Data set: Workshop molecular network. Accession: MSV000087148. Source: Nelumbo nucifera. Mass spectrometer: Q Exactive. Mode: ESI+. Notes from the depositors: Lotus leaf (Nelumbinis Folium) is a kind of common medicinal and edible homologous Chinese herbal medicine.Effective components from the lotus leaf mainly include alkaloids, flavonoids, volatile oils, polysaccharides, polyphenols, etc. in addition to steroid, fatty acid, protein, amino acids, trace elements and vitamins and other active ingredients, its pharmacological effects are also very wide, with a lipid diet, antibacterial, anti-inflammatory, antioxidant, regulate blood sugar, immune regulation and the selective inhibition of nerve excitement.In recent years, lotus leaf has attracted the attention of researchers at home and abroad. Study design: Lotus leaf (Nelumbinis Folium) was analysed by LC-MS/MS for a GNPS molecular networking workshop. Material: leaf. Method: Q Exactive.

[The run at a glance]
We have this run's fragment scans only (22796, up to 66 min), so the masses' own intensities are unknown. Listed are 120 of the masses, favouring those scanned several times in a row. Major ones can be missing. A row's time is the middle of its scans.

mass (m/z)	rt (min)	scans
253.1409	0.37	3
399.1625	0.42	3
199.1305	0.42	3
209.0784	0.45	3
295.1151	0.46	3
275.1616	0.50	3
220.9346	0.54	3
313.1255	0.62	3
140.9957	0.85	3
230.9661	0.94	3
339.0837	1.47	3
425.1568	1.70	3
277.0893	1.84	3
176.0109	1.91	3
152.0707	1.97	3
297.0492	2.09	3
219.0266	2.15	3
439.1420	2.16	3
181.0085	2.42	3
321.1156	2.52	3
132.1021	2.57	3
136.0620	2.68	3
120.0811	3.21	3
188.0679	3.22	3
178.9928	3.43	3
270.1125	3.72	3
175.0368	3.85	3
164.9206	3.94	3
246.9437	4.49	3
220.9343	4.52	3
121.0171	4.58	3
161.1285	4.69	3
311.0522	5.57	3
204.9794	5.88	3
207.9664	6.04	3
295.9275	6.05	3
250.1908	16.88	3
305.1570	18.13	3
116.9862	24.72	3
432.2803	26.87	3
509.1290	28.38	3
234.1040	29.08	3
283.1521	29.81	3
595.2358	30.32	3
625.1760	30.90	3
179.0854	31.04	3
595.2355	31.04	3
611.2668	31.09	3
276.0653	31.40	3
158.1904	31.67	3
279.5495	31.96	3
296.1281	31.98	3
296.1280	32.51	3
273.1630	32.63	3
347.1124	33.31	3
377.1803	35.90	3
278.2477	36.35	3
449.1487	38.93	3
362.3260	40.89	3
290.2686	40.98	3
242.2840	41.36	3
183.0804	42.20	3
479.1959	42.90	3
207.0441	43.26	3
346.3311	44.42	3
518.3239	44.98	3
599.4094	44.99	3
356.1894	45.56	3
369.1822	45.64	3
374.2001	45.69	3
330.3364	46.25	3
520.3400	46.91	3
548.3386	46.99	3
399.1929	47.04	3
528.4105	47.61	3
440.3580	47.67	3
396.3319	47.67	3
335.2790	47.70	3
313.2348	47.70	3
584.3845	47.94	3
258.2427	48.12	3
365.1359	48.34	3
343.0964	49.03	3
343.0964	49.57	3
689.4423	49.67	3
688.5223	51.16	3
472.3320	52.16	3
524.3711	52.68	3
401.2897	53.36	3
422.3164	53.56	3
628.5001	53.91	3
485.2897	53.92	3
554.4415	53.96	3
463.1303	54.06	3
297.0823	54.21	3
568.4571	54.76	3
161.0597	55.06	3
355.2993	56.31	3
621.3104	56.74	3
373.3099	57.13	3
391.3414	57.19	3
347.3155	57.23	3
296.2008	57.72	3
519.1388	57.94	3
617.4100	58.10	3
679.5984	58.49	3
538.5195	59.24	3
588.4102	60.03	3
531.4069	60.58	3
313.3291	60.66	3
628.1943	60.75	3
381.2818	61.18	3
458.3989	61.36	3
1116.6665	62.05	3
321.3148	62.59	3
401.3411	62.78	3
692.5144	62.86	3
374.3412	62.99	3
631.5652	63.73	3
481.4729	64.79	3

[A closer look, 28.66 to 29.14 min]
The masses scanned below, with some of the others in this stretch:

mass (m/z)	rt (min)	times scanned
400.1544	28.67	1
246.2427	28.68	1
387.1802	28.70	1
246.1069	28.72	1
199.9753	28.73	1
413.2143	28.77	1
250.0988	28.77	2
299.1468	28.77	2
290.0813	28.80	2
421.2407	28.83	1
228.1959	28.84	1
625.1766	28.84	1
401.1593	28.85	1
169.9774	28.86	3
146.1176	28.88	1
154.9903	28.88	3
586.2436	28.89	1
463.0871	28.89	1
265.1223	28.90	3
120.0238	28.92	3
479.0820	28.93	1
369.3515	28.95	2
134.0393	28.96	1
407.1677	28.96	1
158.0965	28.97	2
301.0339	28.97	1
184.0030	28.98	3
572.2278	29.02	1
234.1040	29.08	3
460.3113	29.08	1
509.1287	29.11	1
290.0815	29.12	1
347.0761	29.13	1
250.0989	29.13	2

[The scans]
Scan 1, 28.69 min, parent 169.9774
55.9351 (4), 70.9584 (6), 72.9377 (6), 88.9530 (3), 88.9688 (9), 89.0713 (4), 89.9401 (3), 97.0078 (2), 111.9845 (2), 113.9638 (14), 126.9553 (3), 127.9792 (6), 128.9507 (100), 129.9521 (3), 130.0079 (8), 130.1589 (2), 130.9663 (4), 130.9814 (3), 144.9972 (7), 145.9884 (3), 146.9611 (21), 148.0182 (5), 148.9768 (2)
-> Likely inorganic or metal-containing ion.

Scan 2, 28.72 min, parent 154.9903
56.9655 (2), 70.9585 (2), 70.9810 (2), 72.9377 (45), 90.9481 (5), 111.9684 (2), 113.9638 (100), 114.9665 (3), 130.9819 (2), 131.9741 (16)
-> Likely inorganic or metal-containing ion.

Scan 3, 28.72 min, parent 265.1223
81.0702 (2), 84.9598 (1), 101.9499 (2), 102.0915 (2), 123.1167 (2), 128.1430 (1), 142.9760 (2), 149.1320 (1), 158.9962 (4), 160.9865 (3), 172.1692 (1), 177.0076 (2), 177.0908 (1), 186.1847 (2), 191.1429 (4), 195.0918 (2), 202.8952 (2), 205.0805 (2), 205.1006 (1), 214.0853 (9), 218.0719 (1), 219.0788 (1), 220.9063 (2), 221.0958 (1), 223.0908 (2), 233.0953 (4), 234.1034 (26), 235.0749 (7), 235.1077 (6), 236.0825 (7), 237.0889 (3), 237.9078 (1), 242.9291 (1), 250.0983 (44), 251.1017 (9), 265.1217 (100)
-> Composition C18H17O2+; not identified further. Possibly formed in the source.
Assigned peaks:
  m/z 234.1034 C17H14O+•
  m/z 235.0749 C16H11O2+ (loss of C2H6)
  m/z 236.0825 C16H12O2+•
  m/z 250.0983 C17H14O2+•
  m/z 265.1217 C18H17O2+ (precursor)

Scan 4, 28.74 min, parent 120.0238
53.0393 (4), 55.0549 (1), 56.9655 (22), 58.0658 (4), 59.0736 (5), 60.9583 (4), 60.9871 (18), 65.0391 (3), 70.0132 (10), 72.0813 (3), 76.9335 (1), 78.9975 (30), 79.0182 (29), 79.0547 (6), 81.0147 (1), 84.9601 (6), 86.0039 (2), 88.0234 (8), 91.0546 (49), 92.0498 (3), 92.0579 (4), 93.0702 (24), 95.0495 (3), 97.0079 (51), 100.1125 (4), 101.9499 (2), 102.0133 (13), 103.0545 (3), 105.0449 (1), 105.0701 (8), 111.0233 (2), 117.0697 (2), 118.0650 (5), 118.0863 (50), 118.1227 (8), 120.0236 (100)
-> Precursor loses H2O to 102.0133. No confident formula. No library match.

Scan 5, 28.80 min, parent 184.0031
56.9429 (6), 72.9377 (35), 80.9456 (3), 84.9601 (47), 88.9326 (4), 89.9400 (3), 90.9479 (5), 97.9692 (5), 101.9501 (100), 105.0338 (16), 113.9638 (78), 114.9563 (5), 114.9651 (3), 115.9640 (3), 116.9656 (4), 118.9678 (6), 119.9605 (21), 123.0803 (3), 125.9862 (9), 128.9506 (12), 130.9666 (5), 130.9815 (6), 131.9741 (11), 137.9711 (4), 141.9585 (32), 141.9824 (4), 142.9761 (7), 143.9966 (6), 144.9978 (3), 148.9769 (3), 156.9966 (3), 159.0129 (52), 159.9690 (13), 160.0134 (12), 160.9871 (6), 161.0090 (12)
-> Likely inorganic or metal-containing ion.

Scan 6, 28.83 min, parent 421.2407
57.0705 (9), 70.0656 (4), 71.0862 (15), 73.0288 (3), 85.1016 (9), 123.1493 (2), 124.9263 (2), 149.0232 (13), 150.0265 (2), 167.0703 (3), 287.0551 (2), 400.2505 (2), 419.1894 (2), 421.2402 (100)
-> By mass alone: 149.0232 C8H5O3+, 85.1016 C6H13+, 73.0288 C3H5O2+, 70.0656 C4H8N+. Possible markers: 149.0232 (phthalate), 70.0656 (proline immonium). No confident formula. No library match.

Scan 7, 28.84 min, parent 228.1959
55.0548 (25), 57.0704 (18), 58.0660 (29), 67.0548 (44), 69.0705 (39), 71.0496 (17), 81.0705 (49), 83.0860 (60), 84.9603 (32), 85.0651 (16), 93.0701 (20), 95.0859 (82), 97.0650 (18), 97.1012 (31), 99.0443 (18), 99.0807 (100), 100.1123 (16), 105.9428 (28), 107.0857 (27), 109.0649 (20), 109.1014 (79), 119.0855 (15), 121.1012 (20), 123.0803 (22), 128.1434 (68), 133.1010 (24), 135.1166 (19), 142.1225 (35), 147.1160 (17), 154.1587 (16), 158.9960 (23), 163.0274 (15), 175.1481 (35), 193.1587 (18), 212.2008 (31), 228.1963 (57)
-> Composition C13H26NO2+; not identified further.
Assigned peaks:
  m/z 55.0548 C4H7+
  m/z 57.0704 C4H9+
  m/z 67.0548 C5H7+
  m/z 69.0705 C5H9+
  m/z 71.0496 C4H7O+
  m/z 81.0705 C6H9+
  m/z 83.0860 C6H11+
  m/z 85.0651 C5H9O+
  m/z 93.0701 C7H9+
  m/z 95.0859 C7H11+
  m/z 97.0650 C6H9O+
  m/z 97.1012 C7H13+
  m/z 99.0443 C5H7O2+
  m/z 99.0807 C6H11O+
  m/z 107.0857 C8H11+
  m/z 109.0649 C7H9O+
  m/z 109.1014 C8H13+
  m/z 119.0855 C9H11+
  m/z 121.1012 C9H13+
  m/z 123.0803 C8H11O+
  m/z 133.1010 C10H13+
  m/z 135.1166 C10H15+
  m/z 147.1160 C11H15+
  m/z 154.1587 C10H20N+ (loss of C3H6O2)
  m/z 175.1481 C13H19+ (loss of 2 H2O + NH3)
  m/z 193.1587 C13H21O+ (loss of H2O + NH3)
  m/z 228.1963 C13H26NO2+ (precursor)

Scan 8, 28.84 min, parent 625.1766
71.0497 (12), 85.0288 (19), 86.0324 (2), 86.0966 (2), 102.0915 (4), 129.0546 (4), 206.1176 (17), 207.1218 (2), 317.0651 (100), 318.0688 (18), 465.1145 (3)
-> Putatively isorhamnetin-3-O-rutinoside (C28H32O16, [M+H]+): c12cc(O)cc(O)c1c(=O)c(OC1OC(COC3OC(C)C(O)C(O)C3O)C(O)C(O)C1O)c(-c1ccc(O)c(OC)c1)o2 No standard was run, so an isomer is possible.
Assigned peaks:
  m/z 71.0497 C4H7O+
  m/z 85.0288 C4H5O2+
  m/z 129.0546 C6H9O3+
  m/z 317.0651 C16H13O7+

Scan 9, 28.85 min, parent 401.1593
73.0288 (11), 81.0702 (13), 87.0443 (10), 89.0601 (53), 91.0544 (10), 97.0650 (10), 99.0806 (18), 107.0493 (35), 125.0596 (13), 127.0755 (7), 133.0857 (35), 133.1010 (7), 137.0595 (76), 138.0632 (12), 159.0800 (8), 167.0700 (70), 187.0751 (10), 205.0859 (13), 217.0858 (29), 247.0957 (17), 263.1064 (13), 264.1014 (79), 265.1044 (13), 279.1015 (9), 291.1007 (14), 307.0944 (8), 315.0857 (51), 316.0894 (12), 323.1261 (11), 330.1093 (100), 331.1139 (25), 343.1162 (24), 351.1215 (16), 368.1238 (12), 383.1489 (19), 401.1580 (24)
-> Composition C22H25O7+; not identified further.
Assigned peaks:
  m/z 73.0288 C3H5O2+
  m/z 81.0702 C6H9+
  m/z 87.0443 C4H7O2+
  m/z 89.0601 C4H9O2+
  m/z 91.0544 C7H7+
  m/z 97.0650 C6H9O+
  m/z 99.0806 C6H11O+
  m/z 107.0493 C7H7O+
  m/z 125.0596 C7H9O2+
  m/z 127.0755 C7H11O2+
  m/z 133.0857 C6H13O3+
  m/z 133.1010 C10H13+
  m/z 137.0595 C8H9O2+
  m/z 159.0800 C11H11O+
  m/z 167.0700 C9H11O3+
  m/z 187.0751 C12H11O2+
  m/z 205.0859 C12H13O3+
  m/z 217.0858 C13H13O3+
  m/z 263.1064 C18H15O2+
  m/z 279.1015 C18H15O3+
  m/z 315.0857 C17H15O6+ (loss of C5H10O)
  m/z 330.1093 C18H18O6+•
  m/z 383.1489 C22H23O6+ (loss of H2O)
  m/z 401.1580 C22H25O7+ (precursor)

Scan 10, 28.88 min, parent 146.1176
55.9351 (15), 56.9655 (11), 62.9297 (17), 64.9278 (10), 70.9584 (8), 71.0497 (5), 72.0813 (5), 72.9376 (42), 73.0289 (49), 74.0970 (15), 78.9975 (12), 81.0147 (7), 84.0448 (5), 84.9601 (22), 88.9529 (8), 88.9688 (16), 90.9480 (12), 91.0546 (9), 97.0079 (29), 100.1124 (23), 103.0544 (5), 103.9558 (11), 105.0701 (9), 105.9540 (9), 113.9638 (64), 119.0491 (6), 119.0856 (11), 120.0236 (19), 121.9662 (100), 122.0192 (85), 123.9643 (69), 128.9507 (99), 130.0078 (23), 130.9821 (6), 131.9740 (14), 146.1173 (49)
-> Tentative composition C7H16NO2+. Much of the strong signal is not assigned to this ion.

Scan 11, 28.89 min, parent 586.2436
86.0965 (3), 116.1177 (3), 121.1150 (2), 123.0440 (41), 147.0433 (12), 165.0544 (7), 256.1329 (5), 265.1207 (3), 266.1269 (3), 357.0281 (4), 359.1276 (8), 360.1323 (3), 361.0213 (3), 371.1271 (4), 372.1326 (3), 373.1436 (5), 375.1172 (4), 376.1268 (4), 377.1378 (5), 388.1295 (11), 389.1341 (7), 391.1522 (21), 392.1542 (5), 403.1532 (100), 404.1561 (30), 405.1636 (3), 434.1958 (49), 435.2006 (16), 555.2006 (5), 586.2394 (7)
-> Likely formula C34H35NO8 ([M+H]+, ion C34H36NO8+).
Assigned peaks:
  m/z 123.0440 C7H7O2+
  m/z 147.0433 C9H7O2+
  m/z 165.0544 C9H9O3+
  m/z 256.1329 C16H18NO2+
  m/z 359.1276 C23H19O4+
  m/z 371.1271 C24H19O4+
  m/z 373.1436 C24H21O4+
  m/z 377.1378 C23H21O5+
  m/z 403.1532 C25H23O5+
  m/z 434.1958 C26H28NO5+
  m/z 555.2006 C33H31O8+ (loss of CH5N)
  m/z 586.2394 C34H36NO8+ (precursor)

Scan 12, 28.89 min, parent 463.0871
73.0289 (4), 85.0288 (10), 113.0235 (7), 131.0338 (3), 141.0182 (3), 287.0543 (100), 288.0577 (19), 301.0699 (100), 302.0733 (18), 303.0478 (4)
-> Tentative composition C21H19O12+. The call may need more than this one scan.

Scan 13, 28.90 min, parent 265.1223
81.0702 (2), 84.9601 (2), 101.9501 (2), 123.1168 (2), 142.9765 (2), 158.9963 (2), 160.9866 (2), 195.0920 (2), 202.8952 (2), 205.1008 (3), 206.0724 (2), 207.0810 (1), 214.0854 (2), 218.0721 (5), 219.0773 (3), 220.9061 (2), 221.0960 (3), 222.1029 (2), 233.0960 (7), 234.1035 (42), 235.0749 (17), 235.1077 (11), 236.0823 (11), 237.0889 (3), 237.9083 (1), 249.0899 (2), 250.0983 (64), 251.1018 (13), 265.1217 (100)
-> Composition C18H17O2+; not identified further. Possibly formed in the source.
Assigned peaks:
  m/z 205.1008 C16H13+ (loss of C2H4O2)
  m/z 221.0960 C16H13O+ (loss of C2H4O)
  m/z 233.0960 C17H13O+ (loss of CH4O)
  m/z 234.1035 C17H14O+•
  m/z 235.0749 C16H11O2+ (loss of C2H6)
  m/z 250.0983 C17H14O2+•
  m/z 265.1217 C18H17O2+ (precursor)

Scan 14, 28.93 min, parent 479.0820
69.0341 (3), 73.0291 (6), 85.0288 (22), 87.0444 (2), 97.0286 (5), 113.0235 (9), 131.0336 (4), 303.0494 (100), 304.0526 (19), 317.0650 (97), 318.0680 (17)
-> Quercetin-3-O-glucuronide, O=C(O)C1OC(Oc2c(-c3ccc(O)c(O)c3)oc3cc(O)cc(O)c3c2=O)C(O)C(O)C1O or a close isomer (C21H18O13, [M+H]+).
Assigned peaks:
  m/z 73.0291 C3H5O2+
  m/z 85.0288 C4H5O2+
  m/z 97.0286 C5H5O2+
  m/z 113.0235 C5H5O3+
  m/z 303.0494 C15H11O7+
  m/z 317.0650 C16H13O7+
Possible structures for C21H18O13 [M+H]+ (probability):
  Quercetin-3-O-glucuronide, O=C(O)C1OC(Oc2c(-c3ccc(O)c(O)c3)oc3cc(O)cc(O)c3c2=O)C(O)C(O)C1O, p=22%
  none of these, p=78%

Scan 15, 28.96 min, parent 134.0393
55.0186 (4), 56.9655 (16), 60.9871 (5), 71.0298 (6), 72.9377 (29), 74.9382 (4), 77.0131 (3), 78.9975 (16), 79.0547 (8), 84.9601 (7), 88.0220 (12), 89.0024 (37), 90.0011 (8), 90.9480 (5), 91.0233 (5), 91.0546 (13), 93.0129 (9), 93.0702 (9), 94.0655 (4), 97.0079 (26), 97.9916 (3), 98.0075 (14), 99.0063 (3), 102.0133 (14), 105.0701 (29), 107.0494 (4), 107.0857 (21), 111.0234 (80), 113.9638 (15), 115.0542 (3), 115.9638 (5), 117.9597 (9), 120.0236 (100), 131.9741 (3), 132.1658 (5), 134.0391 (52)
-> Precursor loses CH4O to 102.0133. No confident formula. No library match.

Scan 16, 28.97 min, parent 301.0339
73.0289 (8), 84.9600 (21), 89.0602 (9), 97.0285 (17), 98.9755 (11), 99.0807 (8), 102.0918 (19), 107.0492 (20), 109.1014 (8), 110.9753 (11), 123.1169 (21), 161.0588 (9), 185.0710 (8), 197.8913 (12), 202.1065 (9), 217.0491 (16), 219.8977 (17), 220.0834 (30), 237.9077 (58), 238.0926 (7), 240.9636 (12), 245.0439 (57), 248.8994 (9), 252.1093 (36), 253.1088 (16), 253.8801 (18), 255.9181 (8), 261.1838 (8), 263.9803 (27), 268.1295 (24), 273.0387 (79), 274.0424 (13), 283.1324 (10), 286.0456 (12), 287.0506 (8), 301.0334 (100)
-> Composition C15H9O7+; not identified further.

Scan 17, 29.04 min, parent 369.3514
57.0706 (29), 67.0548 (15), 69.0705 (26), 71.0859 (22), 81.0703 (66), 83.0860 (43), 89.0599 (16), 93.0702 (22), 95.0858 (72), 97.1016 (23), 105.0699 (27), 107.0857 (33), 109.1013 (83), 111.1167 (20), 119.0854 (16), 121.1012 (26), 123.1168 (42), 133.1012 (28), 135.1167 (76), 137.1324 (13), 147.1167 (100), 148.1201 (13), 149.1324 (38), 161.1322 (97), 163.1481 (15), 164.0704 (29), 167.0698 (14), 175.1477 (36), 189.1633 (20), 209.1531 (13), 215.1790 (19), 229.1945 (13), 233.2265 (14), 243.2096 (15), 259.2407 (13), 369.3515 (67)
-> Composition C27H45+; not identified further.
Assigned peaks:
  m/z 57.0706 C4H9+
  m/z 67.0548 C5H7+
  m/z 69.0705 C5H9+
  m/z 71.0859 C5H11+
  m/z 81.0703 C6H9+
  m/z 83.0860 C6H11+
  m/z 93.0702 C7H9+
  m/z 95.0858 C7H11+
  m/z 97.1016 C7H13+
  m/z 105.0699 C8H9+
  m/z 107.0857 C8H11+
  m/z 109.1013 C8H13+
  m/z 111.1167 C8H15+
  m/z 119.0854 C9H11+
  m/z 121.1012 C9H13+
  m/z 123.1168 C9H15+
  m/z 133.1012 C10H13+
  m/z 135.1167 C10H15+
  m/z 137.1324 C10H17+
  m/z 147.1167 C11H15+
  m/z 149.1324 C11H17+
  m/z 161.1322 C12H17+
  m/z 163.1481 C12H19+
  m/z 175.1477 C13H19+
  m/z 189.1633 C14H21+
  m/z 215.1790 C16H23+
  m/z 229.1945 C17H25+
  m/z 233.2265 C17H29+
  m/z 369.3515 C27H45+ (precursor)

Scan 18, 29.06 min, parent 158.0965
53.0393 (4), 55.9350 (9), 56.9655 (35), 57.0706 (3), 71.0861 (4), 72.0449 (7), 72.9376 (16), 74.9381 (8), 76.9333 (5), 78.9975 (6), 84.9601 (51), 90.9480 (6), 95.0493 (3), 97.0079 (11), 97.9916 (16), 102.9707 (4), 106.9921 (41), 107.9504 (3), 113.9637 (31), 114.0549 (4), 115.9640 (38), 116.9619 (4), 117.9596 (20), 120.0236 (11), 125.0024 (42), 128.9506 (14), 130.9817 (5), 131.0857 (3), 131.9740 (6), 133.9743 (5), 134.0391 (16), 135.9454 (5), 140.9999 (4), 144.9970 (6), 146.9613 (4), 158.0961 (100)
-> By mass alone: 131.0857 C10H11+. No confident formula. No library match.

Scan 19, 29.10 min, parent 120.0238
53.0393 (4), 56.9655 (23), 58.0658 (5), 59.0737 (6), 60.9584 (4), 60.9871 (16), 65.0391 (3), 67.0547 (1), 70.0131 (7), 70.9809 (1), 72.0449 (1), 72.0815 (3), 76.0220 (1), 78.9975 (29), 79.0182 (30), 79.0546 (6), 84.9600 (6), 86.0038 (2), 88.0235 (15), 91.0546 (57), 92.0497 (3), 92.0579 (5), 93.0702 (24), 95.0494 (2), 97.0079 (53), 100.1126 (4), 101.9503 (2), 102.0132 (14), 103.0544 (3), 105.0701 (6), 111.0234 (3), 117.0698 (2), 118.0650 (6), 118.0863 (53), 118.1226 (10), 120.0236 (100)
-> Precursor loses H2O to 102.0132. No confident formula. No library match.

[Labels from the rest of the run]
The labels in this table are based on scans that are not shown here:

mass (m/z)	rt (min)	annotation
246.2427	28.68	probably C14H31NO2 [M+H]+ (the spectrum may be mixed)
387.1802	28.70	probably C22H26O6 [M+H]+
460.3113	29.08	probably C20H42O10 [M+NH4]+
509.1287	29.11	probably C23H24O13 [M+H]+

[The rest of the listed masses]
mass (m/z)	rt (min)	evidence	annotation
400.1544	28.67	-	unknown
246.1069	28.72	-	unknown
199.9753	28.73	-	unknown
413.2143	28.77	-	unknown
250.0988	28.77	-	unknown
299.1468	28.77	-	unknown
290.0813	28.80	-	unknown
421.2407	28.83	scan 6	unknown
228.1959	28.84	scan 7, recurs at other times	C13H26NO2+ (perhaps background, or a peak's tail)
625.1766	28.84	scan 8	putatively isorhamnetin-3-O-rutinoside or an isomer, C28H32O16 [M+H]+
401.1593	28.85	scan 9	C22H25O7+
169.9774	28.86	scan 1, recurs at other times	probably an inorganic or metal-containing ion (perhaps background, or a peak's tail)
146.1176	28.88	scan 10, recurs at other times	tentatively C7H16NO2+ (the spectrum may be mixed) (perhaps background, or a peak's tail)
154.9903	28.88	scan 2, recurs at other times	probably an inorganic or metal-containing ion (perhaps background, or a peak's tail)
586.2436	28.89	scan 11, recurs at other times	probably C34H35NO8 [M+H]+ (perhaps background, or a peak's tail)
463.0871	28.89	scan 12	tentatively C21H19O12+
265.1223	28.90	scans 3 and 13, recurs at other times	C18H17O2+ (perhaps background, or a peak's tail)
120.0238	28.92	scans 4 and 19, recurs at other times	unknown (perhaps background, or a peak's tail)
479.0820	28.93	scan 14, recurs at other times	Quercetin-3-O-glucuronide or an isomer, C21H18O13 [M+H]+ (perhaps background, or a peak's tail)
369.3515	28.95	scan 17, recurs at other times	C27H45+ (perhaps background, or a peak's tail)
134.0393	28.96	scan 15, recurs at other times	unknown (perhaps background, or a peak's tail)
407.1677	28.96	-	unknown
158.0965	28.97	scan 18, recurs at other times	unknown (perhaps background, or a peak's tail)
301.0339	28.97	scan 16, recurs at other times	probably C15H9O7+ (perhaps background, or a peak's tail)
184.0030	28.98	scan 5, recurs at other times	probably an inorganic or metal-containing ion (perhaps background, or a peak's tail)
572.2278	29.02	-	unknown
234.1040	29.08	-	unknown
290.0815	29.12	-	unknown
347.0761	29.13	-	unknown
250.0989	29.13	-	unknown